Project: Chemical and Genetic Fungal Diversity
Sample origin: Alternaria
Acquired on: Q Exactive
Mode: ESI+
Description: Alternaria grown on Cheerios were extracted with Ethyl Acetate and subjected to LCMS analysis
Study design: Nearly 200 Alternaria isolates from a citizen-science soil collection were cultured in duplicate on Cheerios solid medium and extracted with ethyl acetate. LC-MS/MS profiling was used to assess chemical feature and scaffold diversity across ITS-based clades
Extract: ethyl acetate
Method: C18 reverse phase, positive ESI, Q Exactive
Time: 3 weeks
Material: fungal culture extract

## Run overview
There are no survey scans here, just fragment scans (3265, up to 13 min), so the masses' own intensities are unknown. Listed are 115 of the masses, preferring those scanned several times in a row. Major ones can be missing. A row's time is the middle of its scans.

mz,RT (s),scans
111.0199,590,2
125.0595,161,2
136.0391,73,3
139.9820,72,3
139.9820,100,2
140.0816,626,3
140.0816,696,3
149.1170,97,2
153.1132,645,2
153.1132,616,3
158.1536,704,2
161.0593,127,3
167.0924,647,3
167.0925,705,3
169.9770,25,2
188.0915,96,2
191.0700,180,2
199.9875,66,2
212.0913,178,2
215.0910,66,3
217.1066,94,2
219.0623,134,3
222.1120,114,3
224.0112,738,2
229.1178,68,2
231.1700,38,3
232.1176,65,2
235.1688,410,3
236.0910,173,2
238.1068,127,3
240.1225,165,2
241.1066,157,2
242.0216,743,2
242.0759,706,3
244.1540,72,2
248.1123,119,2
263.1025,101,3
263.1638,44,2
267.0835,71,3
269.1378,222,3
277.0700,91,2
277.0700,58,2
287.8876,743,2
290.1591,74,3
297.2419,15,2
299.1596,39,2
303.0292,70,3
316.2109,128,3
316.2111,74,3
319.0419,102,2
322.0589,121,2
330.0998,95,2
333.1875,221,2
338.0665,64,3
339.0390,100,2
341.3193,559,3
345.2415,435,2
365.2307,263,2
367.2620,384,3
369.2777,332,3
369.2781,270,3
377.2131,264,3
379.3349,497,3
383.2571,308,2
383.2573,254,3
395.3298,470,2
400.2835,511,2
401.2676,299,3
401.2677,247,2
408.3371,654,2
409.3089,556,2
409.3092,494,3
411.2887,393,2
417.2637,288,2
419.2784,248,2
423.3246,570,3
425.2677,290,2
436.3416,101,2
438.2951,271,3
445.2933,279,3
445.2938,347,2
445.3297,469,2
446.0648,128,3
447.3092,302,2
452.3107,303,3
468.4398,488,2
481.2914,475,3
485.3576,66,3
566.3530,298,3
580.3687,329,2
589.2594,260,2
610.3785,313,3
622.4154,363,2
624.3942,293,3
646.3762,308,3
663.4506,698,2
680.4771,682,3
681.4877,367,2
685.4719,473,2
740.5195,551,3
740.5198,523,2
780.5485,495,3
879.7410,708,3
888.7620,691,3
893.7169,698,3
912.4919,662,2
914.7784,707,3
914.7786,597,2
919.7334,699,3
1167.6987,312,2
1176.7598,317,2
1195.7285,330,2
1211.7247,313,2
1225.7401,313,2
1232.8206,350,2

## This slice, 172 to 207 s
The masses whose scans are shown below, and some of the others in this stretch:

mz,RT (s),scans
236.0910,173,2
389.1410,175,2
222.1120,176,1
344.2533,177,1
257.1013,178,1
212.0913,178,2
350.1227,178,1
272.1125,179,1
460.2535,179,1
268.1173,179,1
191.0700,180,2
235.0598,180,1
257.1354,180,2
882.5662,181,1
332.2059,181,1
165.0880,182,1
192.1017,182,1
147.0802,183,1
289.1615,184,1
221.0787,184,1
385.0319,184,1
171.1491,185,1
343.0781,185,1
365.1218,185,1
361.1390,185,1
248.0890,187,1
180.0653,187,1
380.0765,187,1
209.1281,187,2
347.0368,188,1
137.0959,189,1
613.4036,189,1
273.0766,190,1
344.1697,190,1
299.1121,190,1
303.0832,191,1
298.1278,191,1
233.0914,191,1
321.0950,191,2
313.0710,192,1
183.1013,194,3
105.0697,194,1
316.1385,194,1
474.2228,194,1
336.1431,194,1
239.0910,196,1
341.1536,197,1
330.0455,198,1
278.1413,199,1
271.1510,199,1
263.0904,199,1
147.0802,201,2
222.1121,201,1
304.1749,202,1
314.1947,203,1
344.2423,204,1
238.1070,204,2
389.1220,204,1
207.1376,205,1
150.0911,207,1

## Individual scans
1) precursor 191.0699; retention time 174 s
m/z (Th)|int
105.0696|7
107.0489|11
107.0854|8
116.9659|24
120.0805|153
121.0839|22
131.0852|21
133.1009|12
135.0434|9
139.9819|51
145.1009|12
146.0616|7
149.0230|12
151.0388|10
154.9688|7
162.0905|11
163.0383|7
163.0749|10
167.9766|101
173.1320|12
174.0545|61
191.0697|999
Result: Small ions: 131.0852 C10H11+, 107.0489 C7H7O+. No confident formula. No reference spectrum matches.

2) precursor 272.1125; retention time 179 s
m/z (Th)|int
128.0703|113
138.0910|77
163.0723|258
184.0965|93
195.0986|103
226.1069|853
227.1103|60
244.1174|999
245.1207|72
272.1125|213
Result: Tentative composition C12H18NO6+. A better scan would help confirm this.
Assigned peaks: 128.0703 = C6H10NO2+ | 138.0910 = C8H12NO+ | 184.0965 = C9H14NO3+ (loss of C3H4O3) | 226.1069 = C11H16NO4+ (loss of CH2O2) | 244.1174 = C11H18NO5+ (loss of CO) | 272.1125 = precursor

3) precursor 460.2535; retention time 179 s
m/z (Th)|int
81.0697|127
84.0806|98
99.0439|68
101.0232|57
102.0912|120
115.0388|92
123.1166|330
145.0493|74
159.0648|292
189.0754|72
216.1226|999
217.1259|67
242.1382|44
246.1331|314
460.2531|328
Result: Tentative composition C22H38NO9+.
Assigned peaks: 81.0697 = C6H9+ | 84.0806 = C5H10N+ | 99.0439 = C5H7O2+ | 101.0232 = C4H5O3+ | 102.0912 = C5H12NO+ | 115.0388 = C5H7O3+ | 123.1166 = C9H15+ | 145.0493 = C6H9O4+ | 159.0648 = C7H11O4+ | 189.0754 = C8H13O5+ | 216.1226 = C10H18NO4+ | 242.1382 = C12H20NO4+ | 246.1331 = C11H20NO5+ | 460.2531 = precursor

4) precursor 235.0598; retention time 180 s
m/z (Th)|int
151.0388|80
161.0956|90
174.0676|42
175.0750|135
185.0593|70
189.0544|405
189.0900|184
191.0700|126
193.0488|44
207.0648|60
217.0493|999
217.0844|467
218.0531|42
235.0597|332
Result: C12H11O5+; most likely C12H10O5 as [M+H]+. No structure assigned.
Assigned peaks: 151.0388 = C8H7O3+ (loss of C4H4O2) | 189.0544 = C11H9O3+ (loss of CH2O2) | 191.0700 = C11H11O3+ (loss of CO2) | 193.0488 = C10H9O4+ (loss of C2H2O) | 207.0648 = C11H11O4+ (loss of CO) | 217.0493 = C12H9O4+ (loss of H2O) | 235.0597 = precursor

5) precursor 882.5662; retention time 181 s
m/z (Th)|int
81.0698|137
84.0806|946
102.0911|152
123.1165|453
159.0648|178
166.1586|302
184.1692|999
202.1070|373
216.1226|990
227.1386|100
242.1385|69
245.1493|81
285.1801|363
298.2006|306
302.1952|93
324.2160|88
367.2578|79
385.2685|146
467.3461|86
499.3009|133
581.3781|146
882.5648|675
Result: Small ions: 166.1586 C11H20N+, 123.1165 C9H15+, 102.0911 C5H12NO+, 84.0806 C5H10N+, 81.0698 C6H9+. No confident formula. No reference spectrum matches.

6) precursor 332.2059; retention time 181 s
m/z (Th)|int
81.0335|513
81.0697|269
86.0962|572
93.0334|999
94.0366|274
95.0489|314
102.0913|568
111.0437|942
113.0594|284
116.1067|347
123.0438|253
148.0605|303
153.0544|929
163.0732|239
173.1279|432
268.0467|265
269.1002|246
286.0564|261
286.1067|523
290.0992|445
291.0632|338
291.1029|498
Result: Tentative composition C16H30NO6+.
Assigned peaks: 81.0335 = C5H5O+ | 81.0697 = C6H9+ | 93.0334 = C6H5O+ | 95.0489 = C6H7O+ | 111.0437 = C6H7O2+ | 113.0594 = C6H9O2+ | 123.0438 = C7H7O2+ | 153.0544 = C8H9O3+

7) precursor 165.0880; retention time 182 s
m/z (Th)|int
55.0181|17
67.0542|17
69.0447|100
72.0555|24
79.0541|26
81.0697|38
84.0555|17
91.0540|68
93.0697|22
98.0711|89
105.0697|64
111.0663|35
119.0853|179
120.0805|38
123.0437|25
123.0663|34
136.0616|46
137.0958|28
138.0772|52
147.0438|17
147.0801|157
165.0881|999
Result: Ion formula C6H9N6+; adduct and structure open. A better scan would help confirm this.

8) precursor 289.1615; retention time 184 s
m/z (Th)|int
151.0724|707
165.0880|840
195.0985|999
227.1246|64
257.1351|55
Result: [M+H]+ of C10H20N6O4; best candidate, uncertain: COCN(CO)c1nc(N)nc(N(COC)COC)n1. Likely class: Organooxygen compounds.
Assigned peaks: 195.0985 = C7H11N6O+ | 227.1246 = C8H15N6O2+ (loss of C2H6O2) | 257.1351 = C9H17N6O3+ (loss of CH4O)
Structure candidates for C10H20N6O4 [M+H]+, most likely first: 0.50 COCN(CO)c1nc(N)nc(N(COC)COC)n1 | 0.13 COCNc1nc(NCOC)nc(N(CO)COC)n1 | 0.37 not listed

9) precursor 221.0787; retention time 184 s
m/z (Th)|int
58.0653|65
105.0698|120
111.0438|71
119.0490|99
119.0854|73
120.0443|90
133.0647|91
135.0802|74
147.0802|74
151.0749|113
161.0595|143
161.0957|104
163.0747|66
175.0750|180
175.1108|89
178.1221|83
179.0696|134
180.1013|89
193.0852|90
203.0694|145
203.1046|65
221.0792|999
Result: Tentative composition C10H14NaO4+. A better scan would help confirm this.
Assigned peaks: 105.0698 = C8H9+ | 111.0438 = C6H7O2+ | 119.0490 = C8H7O+ | 119.0854 = C9H11+ | 133.0647 = C9H9O+ | 135.0802 = C9H11O+ (loss of CH3NaO3) | 147.0802 = C10H11O+ | 151.0749 = C9H11O2+ (loss of CH3NaO2) | 161.0595 = C10H9O2+ | 163.0747 = C10H11O2+ | 179.0696 = C10H11O3+ | 221.0792 = precursor

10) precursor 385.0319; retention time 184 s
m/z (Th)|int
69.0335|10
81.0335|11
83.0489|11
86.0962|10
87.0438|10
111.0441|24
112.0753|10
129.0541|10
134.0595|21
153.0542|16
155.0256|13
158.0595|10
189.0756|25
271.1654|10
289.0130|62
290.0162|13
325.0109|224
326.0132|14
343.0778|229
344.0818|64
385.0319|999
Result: C14H16Cl2N2NaO5+; most likely C14H16Cl2N2O5 as [M+Na]+. No structure assigned. This ion alone may not settle the call.
Assigned peaks: 69.0335 = C4H5O+ | 81.0335 = C5H5O+ | 83.0489 = C5H7O+ | 86.0962 = C5H12N+ | 87.0438 = C4H7O2+ | 111.0441 = C6H7O2+ | 112.0753 = C6H10NO+ | 129.0541 = C6H9O3+ | 134.0595 = C8H8NO+ | 153.0542 = C8H9O3+ | 155.0256 = C8H8ClO+ | 158.0595 = C10H8NO+ | 289.0130 = C11H11Cl2N2O3+ (loss of C3H5NaO2) | 325.0109 = C12H12Cl2N2NaO3+ (loss of C2H4O2) | 385.0319 = precursor

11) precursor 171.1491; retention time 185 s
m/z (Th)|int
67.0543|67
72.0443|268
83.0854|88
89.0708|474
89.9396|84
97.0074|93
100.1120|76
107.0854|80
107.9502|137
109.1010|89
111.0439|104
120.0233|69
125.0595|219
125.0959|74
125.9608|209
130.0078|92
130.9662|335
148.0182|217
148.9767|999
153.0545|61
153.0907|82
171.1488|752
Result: Tentative composition C9H19N2O+. Some main peaks are unassigned, so the spectrum may be mixed.

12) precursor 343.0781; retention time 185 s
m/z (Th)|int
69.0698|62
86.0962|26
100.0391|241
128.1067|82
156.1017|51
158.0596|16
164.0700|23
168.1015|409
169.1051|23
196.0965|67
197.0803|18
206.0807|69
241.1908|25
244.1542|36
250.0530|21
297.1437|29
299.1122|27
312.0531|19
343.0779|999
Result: Small ions: 156.1017 C8H14NO2+, 128.1067 C7H14NO+, 100.0391 C4H6NO2+, 86.0962 C5H12N+, 69.0698 C5H9+. Tentative formulas, best first: C14H19N2O4S2+, score 0.15. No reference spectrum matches.

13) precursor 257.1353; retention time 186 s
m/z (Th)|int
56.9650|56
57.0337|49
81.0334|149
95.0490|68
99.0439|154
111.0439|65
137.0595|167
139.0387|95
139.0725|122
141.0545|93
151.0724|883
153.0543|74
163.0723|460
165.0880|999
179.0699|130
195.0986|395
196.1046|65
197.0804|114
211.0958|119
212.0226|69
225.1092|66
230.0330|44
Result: Tentative composition C9H17N6O3+.
Assigned peaks: 57.0337 = C3H5O+ | 81.0334 = C5H5O+ | 99.0439 = C5H7O2+ | 163.0723 = C6H7N6+ | 165.0880 = C6H9N6+ (loss of C3H8O3) | 195.0986 = C7H11N6O+ (loss of C2H6O2) | 225.1092 = C8H13N6O2+ (loss of CH4O)
Structure candidates for C9H16N6O3 [M+H]+, most likely first: 0.11 COCNc1nc(NCC=O)nc(NCOC)n1 | 0.05 N-[4,6-bis(methoxymethylamino)-1,3,5-triazin-2-yl]acetamide, COCNc1nc(NCOC)nc(NC(C)=O)n1 | 0.84 not listed

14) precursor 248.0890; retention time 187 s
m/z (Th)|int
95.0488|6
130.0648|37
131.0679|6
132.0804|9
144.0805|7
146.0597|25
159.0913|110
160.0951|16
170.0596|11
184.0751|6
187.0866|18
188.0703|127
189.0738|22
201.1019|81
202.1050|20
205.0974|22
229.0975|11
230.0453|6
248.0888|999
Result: Tentative composition C11H15NNaO4+. A better scan would help confirm this.

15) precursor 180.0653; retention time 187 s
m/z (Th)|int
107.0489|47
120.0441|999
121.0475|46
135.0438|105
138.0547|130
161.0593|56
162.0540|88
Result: [M+H]+ of C9H9NO3; best candidate, uncertain: N-Acetylanthranilic acid, CC(=O)Nc1ccccc1C(=O)O.
Assigned peaks: 107.0489 = C7H7O+ (loss of C2H3NO2) | 120.0441 = C7H6NO+ (loss of C2H4O2) | 135.0438 = C8H7O2+ (loss of CH3NO) | 138.0547 = C7H8NO2+ (loss of C2H2O) | 162.0540 = C9H8NO2+ (loss of H2O)
Structure candidates for C9H9NO3 [M+H]+, most likely first: 0.66 N-Acetylanthranilic acid, CC(=O)Nc1ccccc1C(=O)O | 0.04 4-Acetamidobenzoic acid, CC(=O)Nc1ccc(C(=O)O)cc1 | 0.30 not listed

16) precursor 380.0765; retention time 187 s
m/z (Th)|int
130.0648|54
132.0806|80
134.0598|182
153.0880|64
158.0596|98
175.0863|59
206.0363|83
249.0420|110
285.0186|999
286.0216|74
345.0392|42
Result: Appears at about the same time as scan 10, and the two masses fit one molecule, C14H16Cl2N2O5, as [M+Na]+ there and [M+NH4]+ here. So this ion is probably C14H20Cl2N3O5+.
Assigned peaks: 130.0648 = C9H8N+ | 132.0806 = C9H10N+ | 134.0598 = C8H8NO+ | 158.0596 = C10H8NO+ | 175.0863 = C10H11N2O+ | 206.0363 = C11H9ClNO+ | 249.0420 = C12H10ClN2O2+ | 285.0186 = C12H11Cl2N2O2+ | 345.0392 = C14H15Cl2N2O4+ (loss of H2O + NH3)
Structure candidates for C14H16Cl2N2O5 [M+NH4]+, most likely first: 0.13 CC(=O)OCC(NC(=O)C(Cl)Cl)C(O)c1ccc(C(N)=O)cc1 (in silico) | 0.03 CC(=O)OCC(NC(=O)C(Cl)Cl)C(O)c1ccc(NC=O)cc1 (in silico) | 0.84 not listed

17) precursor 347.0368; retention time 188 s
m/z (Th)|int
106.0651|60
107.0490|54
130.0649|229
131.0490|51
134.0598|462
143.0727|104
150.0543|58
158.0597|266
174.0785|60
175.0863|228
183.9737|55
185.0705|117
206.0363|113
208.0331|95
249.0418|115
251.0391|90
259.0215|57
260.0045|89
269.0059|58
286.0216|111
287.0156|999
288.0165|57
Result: Reads as calcium adduct ion (CaC14H15N2O4S+).

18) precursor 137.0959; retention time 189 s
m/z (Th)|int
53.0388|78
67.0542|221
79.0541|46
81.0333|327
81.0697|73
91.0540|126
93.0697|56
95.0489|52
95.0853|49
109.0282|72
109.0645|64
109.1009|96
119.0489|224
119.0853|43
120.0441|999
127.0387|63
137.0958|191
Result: Ion formula C9H13O+; adduct and structure open. Some main peaks are unassigned, so the spectrum may be mixed.

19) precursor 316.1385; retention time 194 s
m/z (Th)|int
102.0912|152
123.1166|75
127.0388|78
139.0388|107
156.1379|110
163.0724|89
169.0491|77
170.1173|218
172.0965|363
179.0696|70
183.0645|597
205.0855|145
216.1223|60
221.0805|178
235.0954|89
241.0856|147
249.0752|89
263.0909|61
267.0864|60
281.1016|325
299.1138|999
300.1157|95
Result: Ion formula C14H22NO7+; adduct and structure open.
Assigned peaks: 123.1166 = C9H15+ | 127.0388 = C6H7O3+ | 139.0388 = C7H7O3+ | 156.1379 = C9H18NO+ | 169.0491 = C8H9O4+ | 170.1173 = C9H16NO2+ | 172.0965 = C8H14NO3+ | 179.0696 = C10H11O3+ | 183.0645 = C9H11O4+ | 205.0855 = C12H13O3+ | 216.1223 = C10H18NO4+ | 221.0805 = C12H13O4+ | 235.0954 = C13H15O4+ | 249.0752 = C13H13O5+ | 263.0909 = C14H15O5+ (loss of 2 H2O + NH3) | 267.0864 = C13H15O6+ | 281.1016 = C14H17O6+ (loss of H2O + NH3)

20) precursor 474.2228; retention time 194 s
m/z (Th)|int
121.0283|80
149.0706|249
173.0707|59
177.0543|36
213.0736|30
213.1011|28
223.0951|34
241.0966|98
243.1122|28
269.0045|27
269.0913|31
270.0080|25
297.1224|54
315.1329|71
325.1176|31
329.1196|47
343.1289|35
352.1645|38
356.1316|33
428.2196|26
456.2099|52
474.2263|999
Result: Tentative formulas, best first: C24H32N3O7+, score 0.90. If right, neutral C24H31N3O7, [M+H]+. Assuming C24H32N3O7+: fragment formulas: 352.1645 C20H22N3O3+, 343.1289 C18H19N2O5+, 325.1176 C18H17N2O4+, 315.1329 C17H19N2O4+, 297.1224 C17H17N2O3+, 269.0913 C15H13N2O3+, 243.1122 C14H15N2O2+, 241.0966 C14H13N2O2+, 213.1011 C13H13N2O+, 177.0543 C10H9O3+, 173.0707 C10H9N2O+, 149.0706 C8H9N2O+, 121.0283 C7H5O2+. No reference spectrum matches.

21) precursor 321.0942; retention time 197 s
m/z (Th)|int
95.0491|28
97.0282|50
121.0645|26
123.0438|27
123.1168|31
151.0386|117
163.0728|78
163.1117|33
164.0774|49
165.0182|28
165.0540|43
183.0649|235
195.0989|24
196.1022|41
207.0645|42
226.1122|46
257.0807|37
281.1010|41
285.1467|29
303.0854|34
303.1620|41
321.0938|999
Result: Tentative composition C14H18NaO7+. A better scan would help confirm this.
Assigned peaks: 95.0491 = C6H7O+ | 97.0282 = C5H5O2+ | 121.0645 = C8H9O+ | 123.0438 = C7H7O2+ | 123.1168 = C9H15+ | 151.0386 = C8H7O3+ | 163.0728 = C8H12NaO2+ | 163.1117 = C11H15O+ | 165.0182 = C8H5O4+ | 165.0540 = C9H9O3+ | 183.0649 = C9H11O4+ | 207.0645 = C11H11O4+ | 281.1010 = C14H17O6+ (loss of HNaO) | 321.0938 = precursor

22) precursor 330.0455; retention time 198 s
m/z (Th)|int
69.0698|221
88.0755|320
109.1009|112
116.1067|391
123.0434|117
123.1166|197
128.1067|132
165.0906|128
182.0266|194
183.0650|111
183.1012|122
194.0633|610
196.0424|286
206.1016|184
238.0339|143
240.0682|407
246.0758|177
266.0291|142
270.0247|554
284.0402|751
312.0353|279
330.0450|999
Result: C13H16NO5S2+; most likely C13H15NO5S2 as [M+H]+. No structure assigned.
Assigned peaks: 69.0698 = C5H9+ | 88.0755 = C4H10NO+ | 109.1009 = C8H13+ | 123.0434 = C7H7O2+ | 165.0906 = C10H13O2+ | 182.0266 = C8H8NO2S+ | 183.0650 = C9H11O4+ | 183.1012 = C10H15O3+ | 194.0633 = C10H12NOS+ | 196.0424 = C9H10NO2S+ | 240.0682 = C11H14NO3S+ (loss of C2H2O2S) | 246.0758 = C13H12NO4+ | 266.0291 = C12H12NO2S2+ (loss of CH2O2 + H2O) | 270.0247 = C11H12NO3S2+ (loss of C2H4O2) | 284.0402 = C12H14NO3S2+ (loss of CH2O2) | 312.0353 = C13H14NO4S2+ (loss of H2O) | 330.0450 = precursor

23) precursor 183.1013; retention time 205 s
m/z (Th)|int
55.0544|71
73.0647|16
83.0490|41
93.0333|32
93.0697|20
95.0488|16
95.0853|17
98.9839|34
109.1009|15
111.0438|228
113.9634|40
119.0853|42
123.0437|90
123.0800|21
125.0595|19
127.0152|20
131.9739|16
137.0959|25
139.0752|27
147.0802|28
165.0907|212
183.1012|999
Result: C10H15O3+; most likely C10H14O3 as [M+H]+. No structure assigned.
Assigned peaks: 55.0544 = C4H7+ | 73.0647 = C4H9O+ | 83.0490 = C5H7O+ | 93.0333 = C6H5O+ (loss of C4H10O2) | 93.0697 = C7H9+ (loss of C3H6O3) | 95.0488 = C6H7O+ (loss of C4H8O2) | 95.0853 = C7H11+ (loss of C3H4O3) | 109.1009 = C8H13+ (loss of C2H2O3) | 111.0438 = C6H7O2+ (loss of C4H8O) | 119.0853 = C9H11+ (loss of CH2O2 + H2O) | 123.0437 = C7H7O2+ (loss of C3H8O) | 123.0800 = C8H11O+ (loss of C2H4O2) | 125.0595 = C7H9O2+ (loss of C3H6O) | 137.0959 = C9H13O+ (loss of CH2O2) | 139.0752 = C8H11O2+ (loss of C2H4O) | 147.0802 = C10H11O+ (loss of 2 H2O) | 165.0907 = C10H13O2+ (loss of H2O) | 183.1012 = precursor

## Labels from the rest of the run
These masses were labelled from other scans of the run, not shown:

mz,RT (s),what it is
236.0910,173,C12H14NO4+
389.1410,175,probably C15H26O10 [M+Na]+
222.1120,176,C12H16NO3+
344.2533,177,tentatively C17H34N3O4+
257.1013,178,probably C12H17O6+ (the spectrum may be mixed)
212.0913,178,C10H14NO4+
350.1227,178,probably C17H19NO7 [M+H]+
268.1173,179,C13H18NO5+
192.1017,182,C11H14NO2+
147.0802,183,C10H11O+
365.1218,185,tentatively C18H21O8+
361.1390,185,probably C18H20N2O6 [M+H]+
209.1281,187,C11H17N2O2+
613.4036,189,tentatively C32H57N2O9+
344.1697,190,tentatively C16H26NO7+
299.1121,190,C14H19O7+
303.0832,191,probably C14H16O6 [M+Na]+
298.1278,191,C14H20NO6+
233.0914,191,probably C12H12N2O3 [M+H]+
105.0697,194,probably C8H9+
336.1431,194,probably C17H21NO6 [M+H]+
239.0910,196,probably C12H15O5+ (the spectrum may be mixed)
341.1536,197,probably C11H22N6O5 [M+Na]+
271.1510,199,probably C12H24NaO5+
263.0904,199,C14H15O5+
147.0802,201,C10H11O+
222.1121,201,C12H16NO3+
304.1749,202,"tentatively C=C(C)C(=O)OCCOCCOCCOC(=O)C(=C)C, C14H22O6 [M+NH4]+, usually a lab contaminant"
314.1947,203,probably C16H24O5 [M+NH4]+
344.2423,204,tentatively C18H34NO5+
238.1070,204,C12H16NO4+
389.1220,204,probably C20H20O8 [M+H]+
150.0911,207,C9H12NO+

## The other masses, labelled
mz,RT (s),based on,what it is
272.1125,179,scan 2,tentatively C12H18NO6+
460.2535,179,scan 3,tentatively C22H38NO9+
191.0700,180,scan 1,not assigned
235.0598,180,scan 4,probably C12H10O5 [M+H]+
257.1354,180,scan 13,tentatively C9H17N6O3+
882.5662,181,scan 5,not assigned
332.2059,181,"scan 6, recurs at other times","tentatively C16H30NO6+ (perhaps background, or a peak's tail)"
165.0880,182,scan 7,probably C6H9N6+
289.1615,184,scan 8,"tentatively COCN(CO)c1nc(N)nc(N(COC)COC)n1, C10H20N6O4 [M+H]+, usually a lab contaminant"
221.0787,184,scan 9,tentatively C10H14NaO4+
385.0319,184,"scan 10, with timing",probably [M+Na]+ of the molecule that gives 380.0765 (C14H16Cl2N2O5)
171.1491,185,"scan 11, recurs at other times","tentatively C9H19N2O+ (the spectrum may be mixed) (perhaps background, or a peak's tail)"
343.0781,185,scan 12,not assigned
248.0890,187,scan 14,tentatively C11H15NNaO4+
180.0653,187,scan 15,"tentatively N-Acetylanthranilic acid, C9H9NO3 [M+H]+"
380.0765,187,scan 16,probably C14H16Cl2N2O5 [M+NH4]+
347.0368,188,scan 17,probably a calcium adduct ion
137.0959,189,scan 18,probably C9H13O+ (the spectrum may be mixed)
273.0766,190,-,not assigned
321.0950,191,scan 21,tentatively C14H18NaO7+
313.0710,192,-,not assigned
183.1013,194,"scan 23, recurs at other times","probably C10H14O3 [M+H]+ (perhaps background, or a peak's tail)"
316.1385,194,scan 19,C14H22NO7+
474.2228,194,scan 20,not assigned
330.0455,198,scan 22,probably C13H15NO5S2 [M+H]+
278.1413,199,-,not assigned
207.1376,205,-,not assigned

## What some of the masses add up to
- At 187 s, 2 masses probably come from one molecule, C14H16Cl2N2O5: 380.0765 [M+NH4]+ and 385.0319 [M+Na]+.